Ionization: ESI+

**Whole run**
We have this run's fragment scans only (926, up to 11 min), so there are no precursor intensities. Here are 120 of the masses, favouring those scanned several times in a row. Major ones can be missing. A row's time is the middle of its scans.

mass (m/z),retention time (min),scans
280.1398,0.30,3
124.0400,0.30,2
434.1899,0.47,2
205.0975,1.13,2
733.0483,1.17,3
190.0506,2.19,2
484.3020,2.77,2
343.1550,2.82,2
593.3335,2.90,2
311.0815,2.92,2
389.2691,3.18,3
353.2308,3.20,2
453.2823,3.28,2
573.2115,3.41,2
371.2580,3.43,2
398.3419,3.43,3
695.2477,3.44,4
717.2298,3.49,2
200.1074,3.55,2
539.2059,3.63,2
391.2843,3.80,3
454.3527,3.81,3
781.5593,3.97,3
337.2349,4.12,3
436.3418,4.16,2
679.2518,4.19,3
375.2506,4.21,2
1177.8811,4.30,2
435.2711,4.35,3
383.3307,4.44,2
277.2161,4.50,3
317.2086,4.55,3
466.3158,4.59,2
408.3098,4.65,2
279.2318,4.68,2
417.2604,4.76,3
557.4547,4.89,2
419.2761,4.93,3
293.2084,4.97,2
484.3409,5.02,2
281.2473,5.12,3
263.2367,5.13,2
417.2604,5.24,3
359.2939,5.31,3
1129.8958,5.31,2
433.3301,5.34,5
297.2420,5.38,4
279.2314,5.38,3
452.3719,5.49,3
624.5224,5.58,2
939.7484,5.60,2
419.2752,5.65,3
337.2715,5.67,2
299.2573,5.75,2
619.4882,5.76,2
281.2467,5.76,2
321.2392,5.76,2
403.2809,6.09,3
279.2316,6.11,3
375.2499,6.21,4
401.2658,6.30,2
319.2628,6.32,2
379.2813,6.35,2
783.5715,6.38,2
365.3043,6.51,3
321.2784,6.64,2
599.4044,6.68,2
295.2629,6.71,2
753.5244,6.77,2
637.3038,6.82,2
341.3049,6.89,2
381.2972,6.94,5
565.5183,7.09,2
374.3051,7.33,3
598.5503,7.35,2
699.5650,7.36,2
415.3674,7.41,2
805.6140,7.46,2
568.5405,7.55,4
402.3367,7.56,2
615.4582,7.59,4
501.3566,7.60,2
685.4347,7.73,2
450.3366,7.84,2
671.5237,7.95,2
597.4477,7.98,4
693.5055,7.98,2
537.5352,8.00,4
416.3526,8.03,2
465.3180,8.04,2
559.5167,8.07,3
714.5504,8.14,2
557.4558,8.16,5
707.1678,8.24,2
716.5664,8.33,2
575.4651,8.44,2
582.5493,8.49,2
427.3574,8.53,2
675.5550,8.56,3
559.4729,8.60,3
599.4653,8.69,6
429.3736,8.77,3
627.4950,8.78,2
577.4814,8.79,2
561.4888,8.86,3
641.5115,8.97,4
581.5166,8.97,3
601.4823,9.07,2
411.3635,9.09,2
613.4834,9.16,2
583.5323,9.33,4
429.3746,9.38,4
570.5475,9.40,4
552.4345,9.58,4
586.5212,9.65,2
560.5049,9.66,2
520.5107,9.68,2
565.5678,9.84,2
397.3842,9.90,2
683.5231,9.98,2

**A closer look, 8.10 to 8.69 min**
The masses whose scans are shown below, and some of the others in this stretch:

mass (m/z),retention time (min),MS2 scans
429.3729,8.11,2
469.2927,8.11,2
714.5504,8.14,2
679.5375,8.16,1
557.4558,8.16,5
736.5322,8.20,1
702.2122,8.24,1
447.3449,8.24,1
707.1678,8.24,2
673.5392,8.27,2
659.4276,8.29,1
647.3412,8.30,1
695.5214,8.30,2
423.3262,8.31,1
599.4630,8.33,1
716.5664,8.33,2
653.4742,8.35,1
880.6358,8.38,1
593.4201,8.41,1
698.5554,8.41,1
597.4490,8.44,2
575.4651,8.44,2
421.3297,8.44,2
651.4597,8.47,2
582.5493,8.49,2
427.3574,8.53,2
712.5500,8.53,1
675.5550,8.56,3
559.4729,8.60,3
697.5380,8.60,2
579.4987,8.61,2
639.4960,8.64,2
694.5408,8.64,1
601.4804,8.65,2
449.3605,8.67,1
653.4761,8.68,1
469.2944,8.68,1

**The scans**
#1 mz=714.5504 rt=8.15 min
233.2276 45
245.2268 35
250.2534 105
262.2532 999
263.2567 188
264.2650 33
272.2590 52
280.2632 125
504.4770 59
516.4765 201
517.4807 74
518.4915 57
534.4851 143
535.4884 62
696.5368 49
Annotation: Tentatively the lipid HexCer 34:2;O3 (C40H75NO9, [M+H]+). Confidence 0.53.
Annotated peaks: 233.2276 = C17H29+; 250.2534 = C17H32N+; 262.2532 = C18H32N+; 272.2590 = C16H34NO2+; 280.2632 = C18H34NO+; 504.4770 = C33H62NO2+; 518.4915 = C34H64NO2+

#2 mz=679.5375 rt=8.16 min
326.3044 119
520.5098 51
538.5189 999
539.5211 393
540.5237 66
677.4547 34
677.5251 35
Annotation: Reads as inorganic or metal-containing ion. Confidence 0.80.

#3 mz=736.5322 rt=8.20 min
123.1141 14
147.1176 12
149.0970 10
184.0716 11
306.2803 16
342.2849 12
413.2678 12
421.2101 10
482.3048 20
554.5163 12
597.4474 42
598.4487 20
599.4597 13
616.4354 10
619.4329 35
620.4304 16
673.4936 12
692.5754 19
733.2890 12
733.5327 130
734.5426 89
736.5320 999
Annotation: Comes out with scan 1, and together they fit one molecule, C40H75NO9, as [M+H]+ there and [M+Na]+ here. So this ion is probably C40H75NNaO9+.

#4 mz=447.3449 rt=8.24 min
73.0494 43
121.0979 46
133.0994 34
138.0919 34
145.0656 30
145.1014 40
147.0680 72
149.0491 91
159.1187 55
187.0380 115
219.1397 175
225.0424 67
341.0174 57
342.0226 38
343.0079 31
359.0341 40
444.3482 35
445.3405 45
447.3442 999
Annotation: Small ions: 159.1187 C12H15+, 145.1014 C11H13+.

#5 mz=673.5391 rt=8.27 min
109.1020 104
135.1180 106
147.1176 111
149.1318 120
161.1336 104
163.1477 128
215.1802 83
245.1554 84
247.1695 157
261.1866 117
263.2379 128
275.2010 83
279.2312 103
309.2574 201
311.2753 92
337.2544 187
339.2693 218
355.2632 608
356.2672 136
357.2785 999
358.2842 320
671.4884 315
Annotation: Ion formula probably C42H73O6+. Confidence 0.55.
Annotated peaks: 109.1020 = C8H13+; 147.1176 = C11H15+; 149.1318 = C11H17+; 161.1336 = C12H17+; 163.1477 = C12H19+; 215.1802 = C16H23+; 245.1554 = C16H21O2+; 247.1695 = C16H23O2+; 261.1866 = C17H25O2+; 263.2379 = C18H31O+; 275.2010 = C18H27O2+; 279.2312 = C18H31O2+; 309.2574 = C23H33+; 311.2753 = C23H35+; 337.2544 = C24H33O+; 339.2693 = C24H35O+; 355.2632 = C24H35O2+; 357.2785 = C24H37O2+
Possible structures for C42H72O6 [M+H]+ (probability): CCCCCCC(O)CC=CCCCCCCCC(=O)OC1CCC2(C)C(CCC3C2CC(O)C2(C)C(C(C)CCC(=O)O)CCC32)C1 (in silico): 7%; CCCCCCC(O)CC=CCCCCCCCC(=O)OC1CCC2(C)C(C1)CC(O)C1C2CCC2(C)C(C(C)CCC(=O)O)CCC12 (in silico): 4%; something else: 89%

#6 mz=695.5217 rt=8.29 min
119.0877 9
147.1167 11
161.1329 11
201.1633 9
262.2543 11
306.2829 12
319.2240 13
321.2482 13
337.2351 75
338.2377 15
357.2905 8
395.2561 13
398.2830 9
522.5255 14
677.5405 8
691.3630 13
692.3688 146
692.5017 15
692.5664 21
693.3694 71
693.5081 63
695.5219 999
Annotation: Ion formula probably C42H72NaO6+. A better scan would help confirm this.

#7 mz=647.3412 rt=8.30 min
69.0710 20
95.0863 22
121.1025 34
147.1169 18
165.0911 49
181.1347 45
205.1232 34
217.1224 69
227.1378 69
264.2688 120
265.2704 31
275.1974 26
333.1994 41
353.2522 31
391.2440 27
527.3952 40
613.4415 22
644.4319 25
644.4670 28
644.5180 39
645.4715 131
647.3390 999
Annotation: Small ions: 95.0863 C7H11+, 69.0710 C5H9+.

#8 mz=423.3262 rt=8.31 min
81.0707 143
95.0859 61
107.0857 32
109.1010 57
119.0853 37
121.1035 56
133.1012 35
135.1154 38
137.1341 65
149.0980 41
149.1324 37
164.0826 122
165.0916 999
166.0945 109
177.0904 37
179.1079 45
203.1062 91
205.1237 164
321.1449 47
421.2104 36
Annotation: Ion formula probably C29H43O2+. Confidence 0.69. Class: Prenol lipids.
Annotated peaks: 81.0707 = C6H9+; 95.0859 = C7H11+; 109.1010 = C8H13+; 137.1341 = C10H17+; 165.0916 = C10H13O2+; 179.1079 = C11H15O2+; 203.1062 = C13H15O2+; 205.1237 = C13H17O2+
Possible structures (probability): Vatiquinone, CC(C)=CCCC(C)=CCCC(C)=CCCC(C)(O)CCC1=C(C)C(=O)C(C)=C(C)C1=O as [M+H-H2O]+: 7%; CC(C=CC1C(C)CCCC1(C)C)=CC=CC1(C)CCc2c(C)c(O)c(C)c(C)c2O1 as [M+H]+: 6%; CC(C)=CCCC(C)=CCCC(C)=CC=CC1(C)CCc2c(C)c(O)c(C)c(C)c2O1 as [M+H]+ (in silico): 4%; something else: 83%

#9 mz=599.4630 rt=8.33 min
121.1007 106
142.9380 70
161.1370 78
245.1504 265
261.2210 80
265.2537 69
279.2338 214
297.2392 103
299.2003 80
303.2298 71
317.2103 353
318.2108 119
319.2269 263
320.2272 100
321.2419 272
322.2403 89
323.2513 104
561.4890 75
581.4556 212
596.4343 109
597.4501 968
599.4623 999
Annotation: Formula only (level 4): C33H62N2O7, [M+H]+.
Annotated peaks: 245.1504 = C11H21N2O4+; 261.2210 = C18H29O+; 265.2537 = C18H33O+; 279.2338 = C18H31O2+; 299.2003 = C20H27O2+; 303.2298 = C15H31N2O4+; 319.2269 = C20H31O3+; 322.2403 = C19H32NO3+; 323.2513 = C22H31N2+; 581.4556 = C33H61N2O6+ (H2O lost); 599.4623 = precursor

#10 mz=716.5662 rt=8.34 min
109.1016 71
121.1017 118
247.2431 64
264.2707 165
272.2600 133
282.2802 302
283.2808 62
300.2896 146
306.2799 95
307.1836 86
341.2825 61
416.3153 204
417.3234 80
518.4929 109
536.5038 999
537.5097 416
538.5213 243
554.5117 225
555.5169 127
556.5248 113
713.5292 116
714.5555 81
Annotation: C40H78NO9+; most likely C40H77NO9 as [M+H]+. No structure assigned. Confidence 0.94. Class: Sphingolipids.
Annotated peaks: 109.1016 = C8H13+; 247.2431 = C18H31+; 264.2707 = C18H34N+; 272.2600 = C16H34NO2+; 282.2802 = C18H36NO+; 300.2896 = C18H38NO2+; 306.2799 = C20H36NO+; 341.2825 = C24H37O+; 417.3234 = C23H45O6+; 518.4929 = C34H64NO2+; 536.5038 = C34H66NO3+; 538.5213 = C34H68NO3+; 554.5117 = C34H68NO4+; 555.5169 = C38H67O2+

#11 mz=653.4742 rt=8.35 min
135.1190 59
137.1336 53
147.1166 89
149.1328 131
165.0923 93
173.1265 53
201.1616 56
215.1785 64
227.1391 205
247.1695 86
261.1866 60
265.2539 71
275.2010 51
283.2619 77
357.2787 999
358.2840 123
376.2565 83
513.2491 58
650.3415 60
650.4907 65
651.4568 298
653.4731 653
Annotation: Small ions: 149.1328 C11H17+, 137.1336 C10H17+. Candidate ion formulas, none certain: C36H65N2O8+ 0.12.

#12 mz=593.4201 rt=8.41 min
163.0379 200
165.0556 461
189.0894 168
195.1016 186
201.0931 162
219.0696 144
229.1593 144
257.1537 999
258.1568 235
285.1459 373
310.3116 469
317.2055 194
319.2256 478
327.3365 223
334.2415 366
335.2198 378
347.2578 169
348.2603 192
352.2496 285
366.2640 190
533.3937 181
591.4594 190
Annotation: No confident match or formula.

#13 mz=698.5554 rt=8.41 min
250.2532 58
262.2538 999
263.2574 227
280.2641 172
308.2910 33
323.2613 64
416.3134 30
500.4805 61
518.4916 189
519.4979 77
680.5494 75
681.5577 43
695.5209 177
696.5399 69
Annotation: C40H76NO8+; most likely C40H75NO8 as [M+H]+. No structure assigned. Confidence 0.95. Class: Sphingolipids.
Annotated peaks: 250.2532 = C17H32N+; 262.2538 = C18H32N+; 280.2641 = C18H34NO+; 518.4916 = C34H64NO2+; 680.5494 = C40H74NO7+ (H2O lost)

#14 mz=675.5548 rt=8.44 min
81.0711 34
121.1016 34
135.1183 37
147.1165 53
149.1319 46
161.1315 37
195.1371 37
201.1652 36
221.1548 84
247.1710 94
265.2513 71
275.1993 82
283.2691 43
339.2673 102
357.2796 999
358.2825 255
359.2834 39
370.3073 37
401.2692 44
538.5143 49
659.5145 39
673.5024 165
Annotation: C42H75O6+; most likely C42H74O6 as [M+H]+. No structure assigned. Confidence 0.86. Class: Steroids and steroid derivatives.
Annotated peaks: 147.1165 = C11H15+; 149.1319 = C11H17+; 221.1548 = C14H21O2+; 247.1710 = C16H23O2+; 265.2513 = C18H33O+; 275.1993 = C18H27O2+; 339.2673 = C24H35O+; 357.2796 = C24H37O2+
Possible structures for C42H74O6 [M+H]+ (probability): CCCCCCC(O)CCCCCCCCCCC(=O)OC1CCC2(C)C(CCC3C2CC(O)C2(C)C(C(C)CCC(=O)O)CCC32)C1 (in silico): 8%; CCCCCCC(O)CCCCCCCCCCC(=O)OC1CCC2(C)C(C1)CC(O)C1C2CCC2(C)C(C(C)CCC(=O)O)CCC12 (in silico): 6%; something else: 86%

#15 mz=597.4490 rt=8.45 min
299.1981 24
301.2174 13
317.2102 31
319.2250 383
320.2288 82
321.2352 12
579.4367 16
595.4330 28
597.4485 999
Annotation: Ion formula probably C36H62NaO5+. Confidence 0.52.
Annotated peaks: 299.1981 = C18H28NaO2+; 319.2250 = C18H32NaO3+; 579.4367 = C36H60NaO4+ (H2O lost); 597.4485 = precursor

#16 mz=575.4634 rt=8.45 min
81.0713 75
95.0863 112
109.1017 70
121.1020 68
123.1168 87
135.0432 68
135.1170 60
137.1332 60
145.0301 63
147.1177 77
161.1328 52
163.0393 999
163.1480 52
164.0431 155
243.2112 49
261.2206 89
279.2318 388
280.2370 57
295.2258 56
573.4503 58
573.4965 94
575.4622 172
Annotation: Ion formula probably C36H63O5+. A better scan would help confirm this. Confidence 0.78.
Annotated peaks: 81.0713 = C6H9+; 95.0863 = C7H11+; 109.1017 = C8H13+; 123.1168 = C9H15+; 135.0432 = C8H7O2+; 137.1332 = C10H17+; 145.0301 = C9H5O2+; 147.1177 = C11H15+; 161.1328 = C12H17+; 163.0393 = C9H7O3+; 163.1480 = C12H19+; 243.2112 = C18H27+; 261.2206 = C18H29O+; 279.2318 = C18H31O2+; 295.2258 = C18H31O3+; 575.4622 = precursor

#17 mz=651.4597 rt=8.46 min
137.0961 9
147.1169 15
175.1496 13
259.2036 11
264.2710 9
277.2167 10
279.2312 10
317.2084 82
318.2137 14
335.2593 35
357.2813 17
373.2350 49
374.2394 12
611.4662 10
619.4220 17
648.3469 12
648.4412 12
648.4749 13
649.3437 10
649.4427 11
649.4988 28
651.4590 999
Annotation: Unassigned.

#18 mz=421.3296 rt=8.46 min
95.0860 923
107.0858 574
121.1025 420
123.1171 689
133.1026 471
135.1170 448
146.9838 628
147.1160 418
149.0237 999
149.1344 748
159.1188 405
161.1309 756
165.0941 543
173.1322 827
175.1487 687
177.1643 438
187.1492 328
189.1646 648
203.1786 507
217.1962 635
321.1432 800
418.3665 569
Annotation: Ion formula probably C26H45O4+. Confidence 0.84.
Annotated peaks: 95.0860 = C7H11+; 107.0858 = C8H11+; 123.1171 = C9H15+; 133.1026 = C10H13+; 147.1160 = C11H15+; 149.0237 = C8H5O3+; 173.1322 = C13H17+; 175.1487 = C13H19+; 177.1643 = C13H21+; 187.1492 = C14H19+; 189.1646 = C14H21+; 203.1786 = C15H23+; 217.1962 = C16H25+

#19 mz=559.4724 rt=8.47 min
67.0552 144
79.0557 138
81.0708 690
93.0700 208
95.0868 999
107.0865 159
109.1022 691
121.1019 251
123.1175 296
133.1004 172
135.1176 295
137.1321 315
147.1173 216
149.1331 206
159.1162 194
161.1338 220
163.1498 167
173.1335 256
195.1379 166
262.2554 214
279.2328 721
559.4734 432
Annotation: Ion formula probably C36H63O4+. Confidence 0.82.
Annotated peaks: 67.0552 = C5H7+; 79.0557 = C6H7+; 81.0708 = C6H9+; 93.0700 = C7H9+; 95.0868 = C7H11+; 107.0865 = C8H11+; 109.1022 = C8H13+; 123.1175 = C9H15+; 133.1004 = C10H13+; 137.1321 = C10H17+; 147.1173 = C11H15+; 149.1331 = C11H17+; 159.1162 = C12H15+; 161.1338 = C12H17+; 163.1498 = C12H19+; 173.1335 = C13H17+; 195.1379 = C12H19O2+; 279.2328 = C18H31O2+; 559.4734 = precursor

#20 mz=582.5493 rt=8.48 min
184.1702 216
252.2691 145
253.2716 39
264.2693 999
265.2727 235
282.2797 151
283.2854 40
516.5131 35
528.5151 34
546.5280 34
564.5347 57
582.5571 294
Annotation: Tentatively the lipid Cer 36:1;O3 (C36H71NO4, [M+H]+). Confidence 0.54.
Annotated peaks: 184.1702 = C11H22NO+; 252.2691 = C17H34N+; 264.2693 = C18H34N+; 282.2797 = C18H36NO+; 564.5347 = C36H70NO3+ (H2O lost)

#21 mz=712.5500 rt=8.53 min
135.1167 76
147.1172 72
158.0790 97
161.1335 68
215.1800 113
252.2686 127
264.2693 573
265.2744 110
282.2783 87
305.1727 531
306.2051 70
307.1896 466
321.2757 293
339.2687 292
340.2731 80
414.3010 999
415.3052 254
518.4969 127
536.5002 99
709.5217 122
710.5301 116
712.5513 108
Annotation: C44H74NO6+; most likely C44H73NO6 as [M+H]+. No structure assigned. Confidence 0.87. Class: Steroids and steroid derivatives.
Annotated peaks: 147.1172 = C11H15+; 161.1335 = C12H17+; 215.1800 = C16H23+; 252.2686 = C17H34N+; 264.2693 = C18H34N+; 282.2783 = C18H36NO+; 307.1896 = C18H27O4+; 339.2687 = C24H35O+; 414.3010 = C26H40NO3+; 518.4969 = C34H64NO2+; 712.5513 = precursor
Possible structures for C44H73NO6 [M+H]+ (probability): CCCCCC=CCC=CCCCCCCCC(=O)OC1CCC2(C)C(CCC3C2CC(O)C2(C)C(C(C)CCC(=O)NCC(=O)O)CCC32)C1: 50%; something else: 50%

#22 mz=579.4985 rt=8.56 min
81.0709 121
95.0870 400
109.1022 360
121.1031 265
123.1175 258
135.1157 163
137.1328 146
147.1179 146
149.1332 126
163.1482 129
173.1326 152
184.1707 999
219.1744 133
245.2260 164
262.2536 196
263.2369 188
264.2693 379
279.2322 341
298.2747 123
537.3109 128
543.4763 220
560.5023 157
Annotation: Ion formula probably C36H67O5+. Confidence 0.72.
Annotated peaks: 81.0709 = C6H9+; 95.0870 = C7H11+; 109.1022 = C8H13+; 123.1175 = C9H15+; 137.1328 = C10H17+; 147.1179 = C11H15+; 149.1332 = C11H17+; 163.1482 = C12H19+; 173.1326 = C13H17+; 219.1744 = C15H23O+; 245.2260 = C18H29+; 263.2369 = C18H31O+; 279.2322 = C18H31O2+; 543.4763 = C36H63O3+ (2 H2O lost)
Possible structures for C36H66O5 [M+H]+ (probability): CCCCCCC(O)CC=CCCCCCCCC(=O)OC(=O)CCCCCCCC=CCC(O)CCCCCC: 5%; CCCCCCC(O)CC=CCCCCCCCC(=O)OC(CC=CCCCCCCCC(=O)O)CCCCCC: 4%; something else: 91%

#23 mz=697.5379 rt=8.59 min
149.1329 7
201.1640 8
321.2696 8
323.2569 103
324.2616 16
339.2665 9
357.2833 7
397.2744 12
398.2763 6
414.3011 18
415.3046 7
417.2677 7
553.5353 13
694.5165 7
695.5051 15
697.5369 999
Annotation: Elutes with scan 14, and together they fit one molecule, C42H74O6, as [M+H]+ there and [M+Na]+ here. That would make the ion C42H74NaO6+.
Annotated peaks: 149.1329 = C11H17+; 201.1640 = C15H21+; 397.2744 = C24H38NaO3+; 417.2677 = C25H37O5+; 697.5369 = precursor
Possible structures for C42H74O6 [M+Na]+ (probability): CCCCCCC(O)CCCCCCCCCCC(=O)OC1CCC2(C)C(CCC3C2CC(O)C2(C)C(C(C)CCC(=O)O)CCC32)C1 (in silico): 11%; something else: 89%

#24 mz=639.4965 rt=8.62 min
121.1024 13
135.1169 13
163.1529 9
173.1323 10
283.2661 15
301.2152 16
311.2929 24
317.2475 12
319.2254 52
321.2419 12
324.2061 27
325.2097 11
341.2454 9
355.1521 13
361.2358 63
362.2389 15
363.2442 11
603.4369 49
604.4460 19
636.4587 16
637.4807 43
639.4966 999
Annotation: No annotation.

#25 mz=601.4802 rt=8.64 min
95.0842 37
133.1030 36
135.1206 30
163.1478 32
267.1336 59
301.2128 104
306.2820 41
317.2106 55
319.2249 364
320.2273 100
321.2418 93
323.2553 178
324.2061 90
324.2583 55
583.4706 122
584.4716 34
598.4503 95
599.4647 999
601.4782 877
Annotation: Ion formula probably C36H66NaO5+. This ion alone may not settle the call.

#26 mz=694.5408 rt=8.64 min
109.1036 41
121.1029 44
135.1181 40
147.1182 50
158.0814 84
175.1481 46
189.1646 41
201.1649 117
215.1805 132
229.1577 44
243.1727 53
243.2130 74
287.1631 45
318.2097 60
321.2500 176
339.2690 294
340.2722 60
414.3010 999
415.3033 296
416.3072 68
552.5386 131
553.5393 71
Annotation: [M+H-H2O]+ of C44H73NO6; a weak lead is CCCCCC=CCC=CCCCCCCCC(=O)OC1CCC2(C)C(CCC3C2CC(O)C2(C)C(C(C)CCC(=O)NCC(=O)O)CCC32)C1 or something close to it. Confidence 0.56.
Annotated peaks: 147.1182 = C11H15+; 158.0814 = C7H12NO3+; 175.1481 = C13H19+; 189.1646 = C14H21+; 201.1649 = C15H21+; 215.1805 = C16H23+; 229.1577 = C16H21O+; 243.2130 = C18H27+; 287.1631 = C18H23O3+; 318.2097 = C19H28NO3+; 339.2690 = C24H35O+; 414.3010 = C26H40NO3+; 553.5393 = C39H69O+

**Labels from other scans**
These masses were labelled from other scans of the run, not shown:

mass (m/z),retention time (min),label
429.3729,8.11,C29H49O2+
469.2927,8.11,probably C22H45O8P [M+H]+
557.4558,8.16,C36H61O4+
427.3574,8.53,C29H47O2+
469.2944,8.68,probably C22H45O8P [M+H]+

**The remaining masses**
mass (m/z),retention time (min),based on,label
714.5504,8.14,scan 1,"tentatively HexCer 34:2;O3, C40H75NO9 [M+H]+"
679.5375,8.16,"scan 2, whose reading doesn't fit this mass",unlabelled
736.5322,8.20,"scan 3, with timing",probably [M+Na]+ of the molecule that gives 714.5504 (tentatively HexCer 34:2;O3)
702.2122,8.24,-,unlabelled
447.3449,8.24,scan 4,unlabelled
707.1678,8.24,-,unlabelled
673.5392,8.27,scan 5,tentatively C42H73O6+
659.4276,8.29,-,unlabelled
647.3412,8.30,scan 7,unlabelled
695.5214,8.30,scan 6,tentatively C42H72NaO6+
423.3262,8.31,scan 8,tentatively C29H43O2+
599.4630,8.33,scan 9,probably C33H62N2O7 [M+H]+
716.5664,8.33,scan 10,probably C40H77NO9 [M+H]+
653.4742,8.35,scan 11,unlabelled
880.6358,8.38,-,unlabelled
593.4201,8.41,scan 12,unlabelled
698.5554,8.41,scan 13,probably C40H75NO8 [M+H]+
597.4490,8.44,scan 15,tentatively C36H62NaO5+
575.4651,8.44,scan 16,tentatively C36H63O5+
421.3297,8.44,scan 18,tentatively C26H45O4+
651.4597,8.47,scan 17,unlabelled
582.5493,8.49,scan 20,"tentatively Cer 36:1;O3, C36H71NO4 [M+H]+"
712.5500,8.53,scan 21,probably C44H73NO6 [M+H]+
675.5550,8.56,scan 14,probably C42H74O6 [M+H]+
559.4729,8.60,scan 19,tentatively C36H63O4+
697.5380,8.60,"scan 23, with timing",probably [M+Na]+ of the molecule that gives 675.5550 (C42H74O6)
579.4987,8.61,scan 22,tentatively C36H67O5+
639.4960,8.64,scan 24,unlabelled
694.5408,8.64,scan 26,"tentatively CCCCCC=CCC=CCCCCCCCC(=O)OC1CCC2(C)C(CCC3C2CC(O)C2(C)C(C(C)CCC(=O)NCC(=O)O)CCC32)C1 or an isomer, C44H73NO6 [M+H-H2O]+"
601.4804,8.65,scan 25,tentatively C36H66NaO5+
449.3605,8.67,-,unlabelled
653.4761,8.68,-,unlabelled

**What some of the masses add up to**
- At 8.14 min, 2 masses probably come from one molecule, tentatively HexCer 34:2;O3 (C40H75NO9): 714.5504 [M+H]+ and 736.5322 [M+Na]+.
- At 8.56 min, 2 masses probably come from one molecule, C42H74O6: 675.5550 [M+H]+ and 697.5380 [M+Na]+.